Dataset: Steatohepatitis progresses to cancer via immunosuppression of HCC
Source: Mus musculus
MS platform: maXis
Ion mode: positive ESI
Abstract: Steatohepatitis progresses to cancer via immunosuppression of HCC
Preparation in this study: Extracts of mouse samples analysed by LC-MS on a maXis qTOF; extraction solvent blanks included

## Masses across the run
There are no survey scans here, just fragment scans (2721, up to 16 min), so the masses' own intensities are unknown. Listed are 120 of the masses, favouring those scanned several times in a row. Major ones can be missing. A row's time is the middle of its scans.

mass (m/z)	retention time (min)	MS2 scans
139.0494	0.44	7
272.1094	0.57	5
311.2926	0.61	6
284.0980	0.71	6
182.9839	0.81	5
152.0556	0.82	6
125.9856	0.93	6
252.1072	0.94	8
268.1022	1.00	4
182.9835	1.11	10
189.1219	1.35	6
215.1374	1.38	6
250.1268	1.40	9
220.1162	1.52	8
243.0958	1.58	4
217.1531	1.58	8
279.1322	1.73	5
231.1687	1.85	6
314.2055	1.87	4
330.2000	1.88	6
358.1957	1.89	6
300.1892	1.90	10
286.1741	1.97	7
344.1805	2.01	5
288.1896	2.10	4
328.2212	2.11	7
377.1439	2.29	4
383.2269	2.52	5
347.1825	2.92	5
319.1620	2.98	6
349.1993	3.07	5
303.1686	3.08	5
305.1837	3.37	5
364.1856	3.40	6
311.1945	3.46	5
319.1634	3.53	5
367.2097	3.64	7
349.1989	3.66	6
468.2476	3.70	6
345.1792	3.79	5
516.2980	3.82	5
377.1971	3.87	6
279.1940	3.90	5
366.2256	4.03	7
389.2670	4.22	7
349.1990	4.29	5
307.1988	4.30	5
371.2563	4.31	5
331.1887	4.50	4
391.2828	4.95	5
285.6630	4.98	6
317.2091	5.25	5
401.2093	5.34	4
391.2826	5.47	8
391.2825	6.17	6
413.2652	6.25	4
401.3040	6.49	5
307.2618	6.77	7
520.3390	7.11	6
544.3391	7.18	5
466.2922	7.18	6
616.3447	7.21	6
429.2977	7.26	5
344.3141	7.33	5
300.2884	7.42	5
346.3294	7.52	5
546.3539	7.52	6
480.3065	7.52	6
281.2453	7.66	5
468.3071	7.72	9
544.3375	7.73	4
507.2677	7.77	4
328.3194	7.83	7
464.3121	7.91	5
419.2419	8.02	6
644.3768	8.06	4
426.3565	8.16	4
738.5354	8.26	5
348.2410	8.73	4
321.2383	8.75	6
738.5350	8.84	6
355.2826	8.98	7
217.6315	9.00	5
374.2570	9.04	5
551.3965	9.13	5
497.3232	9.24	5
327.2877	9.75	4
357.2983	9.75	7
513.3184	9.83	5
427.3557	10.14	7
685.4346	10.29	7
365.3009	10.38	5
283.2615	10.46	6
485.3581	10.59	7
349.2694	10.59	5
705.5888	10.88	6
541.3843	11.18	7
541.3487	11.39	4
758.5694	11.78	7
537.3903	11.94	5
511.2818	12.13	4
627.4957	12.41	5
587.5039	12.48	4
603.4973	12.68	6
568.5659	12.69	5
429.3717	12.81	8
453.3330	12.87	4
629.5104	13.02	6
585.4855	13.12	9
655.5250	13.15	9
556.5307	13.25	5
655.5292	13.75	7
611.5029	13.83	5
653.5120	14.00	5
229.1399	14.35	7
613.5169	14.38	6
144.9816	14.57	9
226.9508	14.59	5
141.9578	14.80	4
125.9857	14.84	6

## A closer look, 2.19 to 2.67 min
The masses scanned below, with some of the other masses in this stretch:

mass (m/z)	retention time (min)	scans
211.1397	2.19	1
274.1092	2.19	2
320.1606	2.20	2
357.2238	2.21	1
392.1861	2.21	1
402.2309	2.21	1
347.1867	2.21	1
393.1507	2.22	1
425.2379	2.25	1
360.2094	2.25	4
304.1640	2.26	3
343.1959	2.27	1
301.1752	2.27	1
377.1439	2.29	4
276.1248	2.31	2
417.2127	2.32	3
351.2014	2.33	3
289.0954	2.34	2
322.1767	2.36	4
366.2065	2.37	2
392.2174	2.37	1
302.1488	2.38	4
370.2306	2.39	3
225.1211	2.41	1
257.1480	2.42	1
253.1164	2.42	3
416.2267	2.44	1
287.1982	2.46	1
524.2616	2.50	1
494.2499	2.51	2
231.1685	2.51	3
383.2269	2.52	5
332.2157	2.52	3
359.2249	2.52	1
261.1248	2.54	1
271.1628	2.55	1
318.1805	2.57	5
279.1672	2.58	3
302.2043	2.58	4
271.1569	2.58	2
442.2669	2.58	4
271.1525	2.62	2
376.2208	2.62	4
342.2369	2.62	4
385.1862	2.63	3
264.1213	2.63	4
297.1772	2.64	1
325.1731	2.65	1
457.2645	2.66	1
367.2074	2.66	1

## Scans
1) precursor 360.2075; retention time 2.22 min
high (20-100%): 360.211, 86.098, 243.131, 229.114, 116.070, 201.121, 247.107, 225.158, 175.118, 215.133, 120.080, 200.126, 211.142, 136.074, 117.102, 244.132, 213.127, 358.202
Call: Ion C16H30N3O6+, likely [M+H]+ of C16H29N3O6; structure open. A better scan would help confirm this.
Peak assignments:
- 116.070 C5H10NO2+
- 117.102 C5H13N2O+
- 120.080 C8H10N+
- 136.074 C8H10NO+
- 200.126 C10H18NO3+
- 201.121 C9H17N2O3+
- 211.142 C11H19N2O2+
- 213.127 C15H17O+
- 225.158 C12H21N2O2+
- 243.131 C11H19N2O4+
- 247.107 C13H15N2O3+
- 360.211 C16H30N3O6+ (precursor)

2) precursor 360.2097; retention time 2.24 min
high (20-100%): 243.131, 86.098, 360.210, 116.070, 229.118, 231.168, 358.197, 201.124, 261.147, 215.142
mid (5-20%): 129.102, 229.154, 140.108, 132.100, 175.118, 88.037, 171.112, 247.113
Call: Ion C16H30N3O6+, likely [M+H]+ of C16H29N3O6; structure open.
Peak assignments:
- 86.098 C5H12N+
- 88.037 C3H6NO2+
- 116.070 C5H10NO2+
- 129.102 C6H13N2O+
- 132.100 C6H14NO2+
- 140.108 C8H14NO+
- 171.112 C8H15N2O2+
- 201.124 C9H17N2O3+
- 215.142 C15H19O+
- 229.118 C10H17N2O4+
- 229.154 C11H21N2O3+
- 231.168 C11H23N2O3+
- 243.131 C11H19N2O4+
- 360.210 C16H30N3O6+ (precursor)

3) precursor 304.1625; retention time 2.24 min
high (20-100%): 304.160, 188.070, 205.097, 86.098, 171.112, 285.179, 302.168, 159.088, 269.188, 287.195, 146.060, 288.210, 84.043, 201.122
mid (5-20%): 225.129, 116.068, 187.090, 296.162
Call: Small ions: 116.068 C5H10NO2+, 86.098 C5H12N+. Often a marker: 86.098 (leucine or isoleucine immonium); isomers are possible. Ranked ion formulas (unconfirmed): C16H22N3O3+ 0.43. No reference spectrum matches.

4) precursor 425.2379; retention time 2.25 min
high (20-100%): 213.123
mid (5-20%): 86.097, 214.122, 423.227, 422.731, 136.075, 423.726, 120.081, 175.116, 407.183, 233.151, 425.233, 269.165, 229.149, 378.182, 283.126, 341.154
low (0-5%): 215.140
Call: Tentative composition C20H33N4O6+. A better scan would help confirm this.
Peak assignments:
- 86.097 C5H12N+
- 120.081 C8H10N+
- 136.075 C8H10NO+
- 213.123 C10H17N2O3+
- 214.122 C14H16NO+
- 269.165 C17H21N2O+
- 283.126 C13H19N2O5+
- 425.233 C20H33N4O6+ (precursor)

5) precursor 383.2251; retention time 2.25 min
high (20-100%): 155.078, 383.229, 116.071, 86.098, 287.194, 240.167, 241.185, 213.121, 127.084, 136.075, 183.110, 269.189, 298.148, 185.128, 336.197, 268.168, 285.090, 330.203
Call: Tentative composition C18H31N4O5+. A better scan would help confirm this.
Peak assignments:
- 86.098 C5H12N+
- 116.071 C5H10NO2+
- 136.075 C8H10NO+
- 183.110 C9H15N2O2+
- 185.128 C9H17N2O2+
- 213.121 C10H17N2O3+
- 240.167 C12H22N3O2+
- 287.194 C14H27N2O4+ (loss of C4H4N2O)
- 330.203 C15H28N3O5+ (loss of C3H3N)
- 383.229 C18H31N4O5+ (precursor)

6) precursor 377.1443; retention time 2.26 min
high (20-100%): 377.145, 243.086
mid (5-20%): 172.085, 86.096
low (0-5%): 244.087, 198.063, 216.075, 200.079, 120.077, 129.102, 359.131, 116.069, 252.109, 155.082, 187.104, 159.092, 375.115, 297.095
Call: Likely Riboflavin, Cc1cc2nc3c(=O)[nH]c(=O)nc-3n(CC(O)C(O)C(O)CO)c2cc1C (C17H20N4O6, [M+H]+). Class: Pteridines and derivatives.
Chance of each structure for C17H20N4O6 [M+H]+:
- Riboflavin, Cc1cc2nc3c(=O)[nH]c(=O)nc-3n(CC(O)C(O)C(O)CO)c2cc1C: 0.90
- other: 0.10
Peak assignments:
- 86.096 C5H12N+
- 129.102 C6H13N2O+
- 172.085 C10H10N3+
- 200.079 C11H10N3O+
- 216.075 C11H10N3O2+
- 244.087 C16H10N3+
- 359.131 C17H19N4O5+ (loss of H2O)
- 377.145 C17H21N4O6+ (precursor)

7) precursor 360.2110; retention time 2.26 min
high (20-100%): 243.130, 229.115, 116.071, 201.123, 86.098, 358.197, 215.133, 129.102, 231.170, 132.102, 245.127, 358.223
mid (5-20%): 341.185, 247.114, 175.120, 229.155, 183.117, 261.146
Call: Losses from the precursor: C5H7NO3 to 231.170. Small ions: 116.071 C5H10NO2+, 86.098 C5H12N+. Often a marker: 86.098 (leucine or isoleucine immonium); isomers are possible. Formula: undetermined. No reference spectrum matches.

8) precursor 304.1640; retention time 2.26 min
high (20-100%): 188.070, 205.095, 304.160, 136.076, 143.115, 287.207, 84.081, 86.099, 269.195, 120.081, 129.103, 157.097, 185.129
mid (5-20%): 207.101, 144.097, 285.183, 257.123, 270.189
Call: Small ions: 84.081 C5H10N+. Often a marker: 84.081 (lysine or pipecolate immonium); isomers are possible. Ranked ion formulas (unconfirmed): C16H22N3O3+ 0.27. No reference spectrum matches.

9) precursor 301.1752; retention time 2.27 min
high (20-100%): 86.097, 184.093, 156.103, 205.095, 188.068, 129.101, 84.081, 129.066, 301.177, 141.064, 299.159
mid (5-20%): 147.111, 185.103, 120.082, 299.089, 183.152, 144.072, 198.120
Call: Tentative composition C14H25N2O5+. Another ion of the same compound would help confirm this.
Peak assignments:
- 84.081 C5H10N+
- 86.097 C5H12N+
- 129.066 C5H9N2O2+
- 129.101 C6H13N2O+
- 141.064 C6H9N2O2+
- 147.111 C6H15N2O2+
- 188.068 C11H10NO2+
- 205.095 C11H13N2O2+
- 301.177 C14H25N2O5+ (precursor)

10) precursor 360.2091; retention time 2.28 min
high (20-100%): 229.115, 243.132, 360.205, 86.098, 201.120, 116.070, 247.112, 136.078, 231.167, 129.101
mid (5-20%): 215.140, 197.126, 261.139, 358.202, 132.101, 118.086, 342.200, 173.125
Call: Losses from the precursor: H2O to 342.200, C5H7NO3 to 231.167. Small ions: 118.086 C5H12NO2+, 116.070 C5H10NO2+, 86.098 C5H12N+. Often a marker: 86.098 (leucine or isoleucine immonium); isomers are possible. Formula: undetermined. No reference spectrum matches.

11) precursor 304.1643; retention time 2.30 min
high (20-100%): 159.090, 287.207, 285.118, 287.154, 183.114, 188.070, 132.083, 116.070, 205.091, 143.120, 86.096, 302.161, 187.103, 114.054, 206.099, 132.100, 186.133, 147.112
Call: [M+H]+ of C16H21N3O3; a weak lead is Val-trp, CC(C)C(N)C(=O)NC(Cc1c[nH]c2ccccc12)C(=O)O or something close to it. Much of the strong signal is not assigned to this ion.

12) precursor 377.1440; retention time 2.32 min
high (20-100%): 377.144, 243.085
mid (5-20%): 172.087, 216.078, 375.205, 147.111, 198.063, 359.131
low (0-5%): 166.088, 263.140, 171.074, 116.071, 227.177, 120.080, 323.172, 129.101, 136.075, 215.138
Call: Tentatively Riboflavin, Cc1cc2nc3c(=O)[nH]c(=O)nc-3n(CC(O)C(O)C(O)CO)c2cc1C (C17H20N4O6, [M+H]+). Class: Pteridines and derivatives.
Chance of each structure for C17H20N4O6 [M+H]+:
- Riboflavin, Cc1cc2nc3c(=O)[nH]c(=O)nc-3n(CC(O)C(O)C(O)CO)c2cc1C: 0.54
- Cc1cc2nc(-c3nnco3)c(=O)n(CC(O)C(O)C(O)CO)c2cc1C: 0.11
- Cc1cc2nc3[nH]c(=O)n(CC(O)C(O)C(O)CO)c(=O)c3nc2cc1C: 0.07
- Cc1cccc2c1nc1c(=O)n(C)c(=O)nc-1n2CC(O)C(O)C(O)CO: 0.05
- other: 0.23
Peak assignments:
- 116.071 C5H10NO2+
- 120.080 C8H10N+
- 129.101 C6H13N2O+
- 136.075 C8H10NO+
- 147.111 C6H15N2O2+
- 171.074 C7H11N2O3+
- 172.087 C10H10N3+
- 263.140 C14H19N2O3+
- 359.131 C17H19N4O5+ (loss of H2O)
- 377.144 C17H21N4O6+ (precursor)

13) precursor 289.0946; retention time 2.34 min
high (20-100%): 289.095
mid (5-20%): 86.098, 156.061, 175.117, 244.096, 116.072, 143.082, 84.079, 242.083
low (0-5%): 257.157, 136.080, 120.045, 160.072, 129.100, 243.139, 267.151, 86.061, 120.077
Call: Small ions: 116.072 C5H10NO2+, 86.098 C5H12N+, 86.061 C4H8NO+, 84.079 C5H10N+. Often a marker: 86.098 (leucine or isoleucine immonium), 84.079 (lysine or pipecolate immonium); isomers are possible. Formula: undetermined. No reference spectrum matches.

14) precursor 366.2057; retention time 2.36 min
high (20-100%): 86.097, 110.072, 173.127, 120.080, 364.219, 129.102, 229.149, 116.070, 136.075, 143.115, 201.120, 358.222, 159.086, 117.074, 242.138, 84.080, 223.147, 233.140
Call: Tentative composition C14H33NNaO8+. Another ion of the same compound would help confirm this.

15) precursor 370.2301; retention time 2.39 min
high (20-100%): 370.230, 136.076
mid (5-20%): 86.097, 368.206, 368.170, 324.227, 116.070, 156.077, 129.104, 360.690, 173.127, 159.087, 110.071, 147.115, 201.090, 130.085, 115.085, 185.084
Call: Tentative composition C18H32N3O5+. A better scan would help confirm this.
Peak assignments:
- 86.097 C5H12N+
- 110.071 C5H8N3+
- 115.085 C5H11N2O+
- 116.070 C5H10NO2+
- 130.085 C6H12NO2+
- 136.076 C8H10NO+
- 147.115 C11H15+
- 156.077 C6H10N3O2+
- 173.127 C8H17N2O2+
- 201.090 C13H13O2+
- 324.227 C17H30N3O3+ (loss of CH2O2)
- 370.230 C18H32N3O5+ (precursor)

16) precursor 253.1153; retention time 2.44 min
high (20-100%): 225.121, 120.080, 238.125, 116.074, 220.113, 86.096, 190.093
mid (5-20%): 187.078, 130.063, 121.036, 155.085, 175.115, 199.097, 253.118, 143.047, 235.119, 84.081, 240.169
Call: Tentative composition C12H17N2O4+. A better scan would help confirm this.

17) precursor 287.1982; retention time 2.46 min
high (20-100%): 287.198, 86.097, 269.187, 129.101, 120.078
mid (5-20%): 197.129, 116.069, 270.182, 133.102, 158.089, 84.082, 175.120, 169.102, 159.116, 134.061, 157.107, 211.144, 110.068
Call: Losses from the precursor: H2O to 269.187. Small ions: 86.097 C5H12N+, 84.082 C5H10N+. Often a marker: 86.097 (leucine or isoleucine immonium), 84.082 (lysine or pipecolate immonium); isomers are possible. Ranked ion formulas (unconfirmed): C14H27N2O4+ 0.11. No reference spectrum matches.

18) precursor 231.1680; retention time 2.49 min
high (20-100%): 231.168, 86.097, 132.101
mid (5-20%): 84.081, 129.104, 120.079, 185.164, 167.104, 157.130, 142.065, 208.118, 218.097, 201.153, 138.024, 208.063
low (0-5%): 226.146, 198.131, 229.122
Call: Ion C11H23N2O3+, likely [M+H]+ of C11H22N2O3; structure open.

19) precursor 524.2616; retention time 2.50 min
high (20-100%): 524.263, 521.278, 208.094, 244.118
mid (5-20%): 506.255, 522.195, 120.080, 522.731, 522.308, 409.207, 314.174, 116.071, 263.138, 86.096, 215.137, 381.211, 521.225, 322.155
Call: Tentative composition C22H39N5NaO8+. Another ion of the same compound would help confirm this.
Peak assignments:
- 86.096 C5H12N+
- 116.071 C5H10NO2+
- 120.080 C8H10N+
- 506.255 C22H37N5NaO7+ (loss of H2O)
- 524.263 C22H39N5NaO8+ (precursor)

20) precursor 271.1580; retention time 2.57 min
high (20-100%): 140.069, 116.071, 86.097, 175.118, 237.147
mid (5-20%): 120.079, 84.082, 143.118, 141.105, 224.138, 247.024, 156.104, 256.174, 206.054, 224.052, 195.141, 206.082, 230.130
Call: Small ions: 86.097 C5H12N+, 84.082 C5H10N+. Often a marker: 86.097 (leucine or isoleucine immonium), 84.082 (lysine or pipecolate immonium); isomers are possible. Formula: undetermined. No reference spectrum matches.

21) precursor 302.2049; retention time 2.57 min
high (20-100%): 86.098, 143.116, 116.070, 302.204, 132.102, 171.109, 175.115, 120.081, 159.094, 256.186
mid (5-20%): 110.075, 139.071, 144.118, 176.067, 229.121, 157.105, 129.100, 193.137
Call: Tentative composition C14H28N3O4+. A better scan would help confirm this.

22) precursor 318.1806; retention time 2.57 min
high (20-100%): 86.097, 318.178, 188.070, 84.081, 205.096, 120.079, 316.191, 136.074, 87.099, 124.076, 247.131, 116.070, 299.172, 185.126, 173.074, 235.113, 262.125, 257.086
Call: Likely H-ile-trp-oh, CCC(C)C(N)C(=O)NC(Cc1c[nH]c2ccccc12)C(=O)O or a close isomer (C17H23N3O3, [M+H]+). Class: Carboxylic acids and derivatives. A better scan would help confirm this.
Chance of each structure for C17H23N3O3 [M+H]+:
- H-ile-trp-oh, CCC(C)C(N)C(=O)NC(Cc1c[nH]c2ccccc12)C(=O)O: 0.42
- Leu-Trp, CC(C)CC(N)C(=O)NC(Cc1c[nH]c2ccccc12)C(=O)O: 0.19
- other: 0.39
Peak assignments:
- 84.081 C5H10N+
- 86.097 C5H12N+
- 116.070 C5H10NO2+
- 120.079 C8H10N+
- 124.076 C7H10NO+
- 136.074 C8H10NO+
- 185.126 C9H17N2O2+
- 188.070 C11H10NO2+
- 205.096 C11H13N2O2+
- 247.131 C15H19O3+ (loss of C2H5N3)
- 318.178 C17H24N3O3+ (precursor)

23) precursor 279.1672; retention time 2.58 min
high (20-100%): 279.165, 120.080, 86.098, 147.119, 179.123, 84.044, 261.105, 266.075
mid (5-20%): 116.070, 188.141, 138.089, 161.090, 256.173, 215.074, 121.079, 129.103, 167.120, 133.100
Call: Small ions: 161.090 C6H13N2O3+, 129.103 C6H13N2O+, 116.070 C5H10NO2+. Formula: undetermined. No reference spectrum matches.

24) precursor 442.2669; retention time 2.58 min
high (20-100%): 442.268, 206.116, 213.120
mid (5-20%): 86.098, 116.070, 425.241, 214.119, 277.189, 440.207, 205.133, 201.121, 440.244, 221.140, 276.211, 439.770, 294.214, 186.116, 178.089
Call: Ion C25H36N3O4+, likely [M+H]+ of C25H35N3O4; structure open. Class: Phenols. A better scan would help confirm this.
Chance of each structure for C25H35N3O4 [M+H]+:
- NCCCCN(CCCNC(=O)CCc1ccc(O)cc1)C(=O)CCc1ccc(O)cc1 (in silico): 0.09
- O=C(CCc1ccc(O)cc1)NCCCCNCCCNC(=O)CCc1ccc(O)cc1 (in silico): 0.04
- other: 0.87
Peak assignments:
- 116.070 C5H10NO2+
- 201.121 C9H17N2O3+
- 205.133 C12H17N2O+
- 206.116 C12H16NO2+
- 213.120 C10H17N2O3+
- 277.189 C16H25N2O2+
- 294.214 C16H28N3O2+
- 425.241 C25H33N2O4+ (loss of NH3)
- 442.268 C25H36N3O4+ (precursor)

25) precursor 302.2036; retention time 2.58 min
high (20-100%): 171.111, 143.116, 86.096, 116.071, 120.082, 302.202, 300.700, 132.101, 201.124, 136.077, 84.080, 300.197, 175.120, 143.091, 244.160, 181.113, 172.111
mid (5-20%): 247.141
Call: Small ions: 86.096 C5H12N+, 84.080 C5H10N+. Often a marker: 86.096 (leucine or isoleucine immonium), 84.080 (lysine or pipecolate immonium); isomers are possible. Ranked ion formulas (unconfirmed): C14H28N3O4+ 0.19. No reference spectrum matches.

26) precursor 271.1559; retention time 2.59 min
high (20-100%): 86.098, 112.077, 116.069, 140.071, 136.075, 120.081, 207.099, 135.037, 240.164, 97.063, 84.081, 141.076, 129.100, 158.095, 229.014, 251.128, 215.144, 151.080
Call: Small ions: 86.098 C5H12N+, 84.081 C5H10N+. Often a marker: 86.098 (leucine or isoleucine immonium), 84.081 (lysine or pipecolate immonium); isomers are possible. Formula: undetermined. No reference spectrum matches.

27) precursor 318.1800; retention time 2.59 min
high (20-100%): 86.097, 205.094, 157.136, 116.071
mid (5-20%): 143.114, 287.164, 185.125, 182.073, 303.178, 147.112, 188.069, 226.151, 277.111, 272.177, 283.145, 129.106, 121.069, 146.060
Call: [M+H]+ of C17H23N3O3; a weak lead is Leu-Trp, CC(C)CC(N)C(=O)NC(Cc1c[nH]c2ccccc12)C(=O)O or something close to it.
Peak assignments:
- 86.097 C5H12N+
- 116.071 C5H10NO2+
- 146.060 C9H8NO+
- 147.112 C6H15N2O2+
- 188.069 C11H10NO2+
- 205.094 C11H13N2O2+
- 272.177 C16H22N3O+ (loss of CH2O2)
- 283.145 C17H19N2O2+ (loss of H2O + NH3)

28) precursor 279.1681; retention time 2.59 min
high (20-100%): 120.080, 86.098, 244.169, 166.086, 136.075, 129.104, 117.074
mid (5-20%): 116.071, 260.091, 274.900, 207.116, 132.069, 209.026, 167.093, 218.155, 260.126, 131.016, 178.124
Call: Small ions: 116.071 C5H10NO2+, 86.098 C5H12N+. Often a marker: 86.098 (leucine or isoleucine immonium); isomers are possible. Formula: undetermined. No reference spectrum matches.

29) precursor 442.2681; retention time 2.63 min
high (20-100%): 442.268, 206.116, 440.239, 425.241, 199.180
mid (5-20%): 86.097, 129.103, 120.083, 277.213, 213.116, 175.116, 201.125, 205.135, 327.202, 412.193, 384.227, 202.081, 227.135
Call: Ion C25H36N3O4+, likely [M+H]+ of C25H35N3O4; structure open. Class: Phenols. A better scan would help confirm this.
Chance of each structure for C25H35N3O4 [M+H]+:
- NCCCCN(CCCNC(=O)CCc1ccc(O)cc1)C(=O)CCc1ccc(O)cc1 (in silico): 0.11
- O=C(CCc1ccc(O)cc1)NCCCCNCCCNC(=O)CCc1ccc(O)cc1 (in silico): 0.04
- other: 0.85
Peak assignments:
- 86.097 C5H12N+
- 129.103 C6H13N2O+
- 199.180 C11H23N2O+
- 202.081 C7H12N3O4+
- 205.135 C12H17N2O+
- 206.116 C12H16NO2+
- 327.202 C20H27N2O2+
- 384.227 C22H30N3O3+ (loss of C3H6O)
- 425.241 C25H33N2O4+ (loss of NH3)
- 442.268 C25H36N3O4+ (precursor)

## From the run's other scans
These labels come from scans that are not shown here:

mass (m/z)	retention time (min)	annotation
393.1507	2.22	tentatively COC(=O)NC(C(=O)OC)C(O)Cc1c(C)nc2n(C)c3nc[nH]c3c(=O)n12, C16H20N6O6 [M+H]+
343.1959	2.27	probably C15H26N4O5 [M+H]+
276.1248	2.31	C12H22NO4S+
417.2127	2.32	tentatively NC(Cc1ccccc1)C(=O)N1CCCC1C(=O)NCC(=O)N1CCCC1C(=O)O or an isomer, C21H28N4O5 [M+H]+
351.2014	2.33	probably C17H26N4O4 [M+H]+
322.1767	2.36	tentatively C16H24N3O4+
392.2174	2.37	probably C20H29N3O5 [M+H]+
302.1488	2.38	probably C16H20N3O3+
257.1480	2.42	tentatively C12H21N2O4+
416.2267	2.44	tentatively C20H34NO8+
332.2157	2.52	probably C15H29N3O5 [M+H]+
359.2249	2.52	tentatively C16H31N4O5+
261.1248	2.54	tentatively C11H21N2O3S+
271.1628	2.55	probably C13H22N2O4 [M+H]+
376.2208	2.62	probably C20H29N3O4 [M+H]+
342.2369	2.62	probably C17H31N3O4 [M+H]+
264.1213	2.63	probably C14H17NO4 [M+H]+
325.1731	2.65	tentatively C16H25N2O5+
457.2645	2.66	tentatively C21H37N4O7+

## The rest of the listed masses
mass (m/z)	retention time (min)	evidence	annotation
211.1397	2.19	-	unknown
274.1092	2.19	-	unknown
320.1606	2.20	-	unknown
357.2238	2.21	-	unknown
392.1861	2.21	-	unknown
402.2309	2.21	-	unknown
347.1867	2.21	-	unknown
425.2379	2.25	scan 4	tentatively C20H33N4O6+
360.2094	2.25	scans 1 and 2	probably C16H29N3O6 [M+H]+
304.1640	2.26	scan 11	tentatively Val-trp or an isomer, C16H21N3O3 [M+H]+ (the spectrum may be mixed)
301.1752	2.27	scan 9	tentatively C14H25N2O5+
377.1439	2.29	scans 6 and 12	likely Riboflavin, C17H20N4O6 [M+H]+
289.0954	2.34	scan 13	unknown
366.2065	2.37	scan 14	tentatively C14H33NNaO8+
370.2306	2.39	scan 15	tentatively C18H32N3O5+
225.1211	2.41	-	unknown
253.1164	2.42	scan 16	tentatively C12H17N2O4+
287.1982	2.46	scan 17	unknown
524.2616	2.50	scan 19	tentatively C22H39N5NaO8+
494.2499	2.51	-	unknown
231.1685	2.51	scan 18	probably C11H22N2O3 [M+H]+
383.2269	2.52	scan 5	tentatively C18H31N4O5+
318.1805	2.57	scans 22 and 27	likely H-ile-trp-oh or an isomer, C17H23N3O3 [M+H]+
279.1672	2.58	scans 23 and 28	unknown
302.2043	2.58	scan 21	tentatively C14H28N3O4+
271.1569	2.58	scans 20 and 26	unknown
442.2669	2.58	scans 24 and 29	probably C25H35N3O4 [M+H]+
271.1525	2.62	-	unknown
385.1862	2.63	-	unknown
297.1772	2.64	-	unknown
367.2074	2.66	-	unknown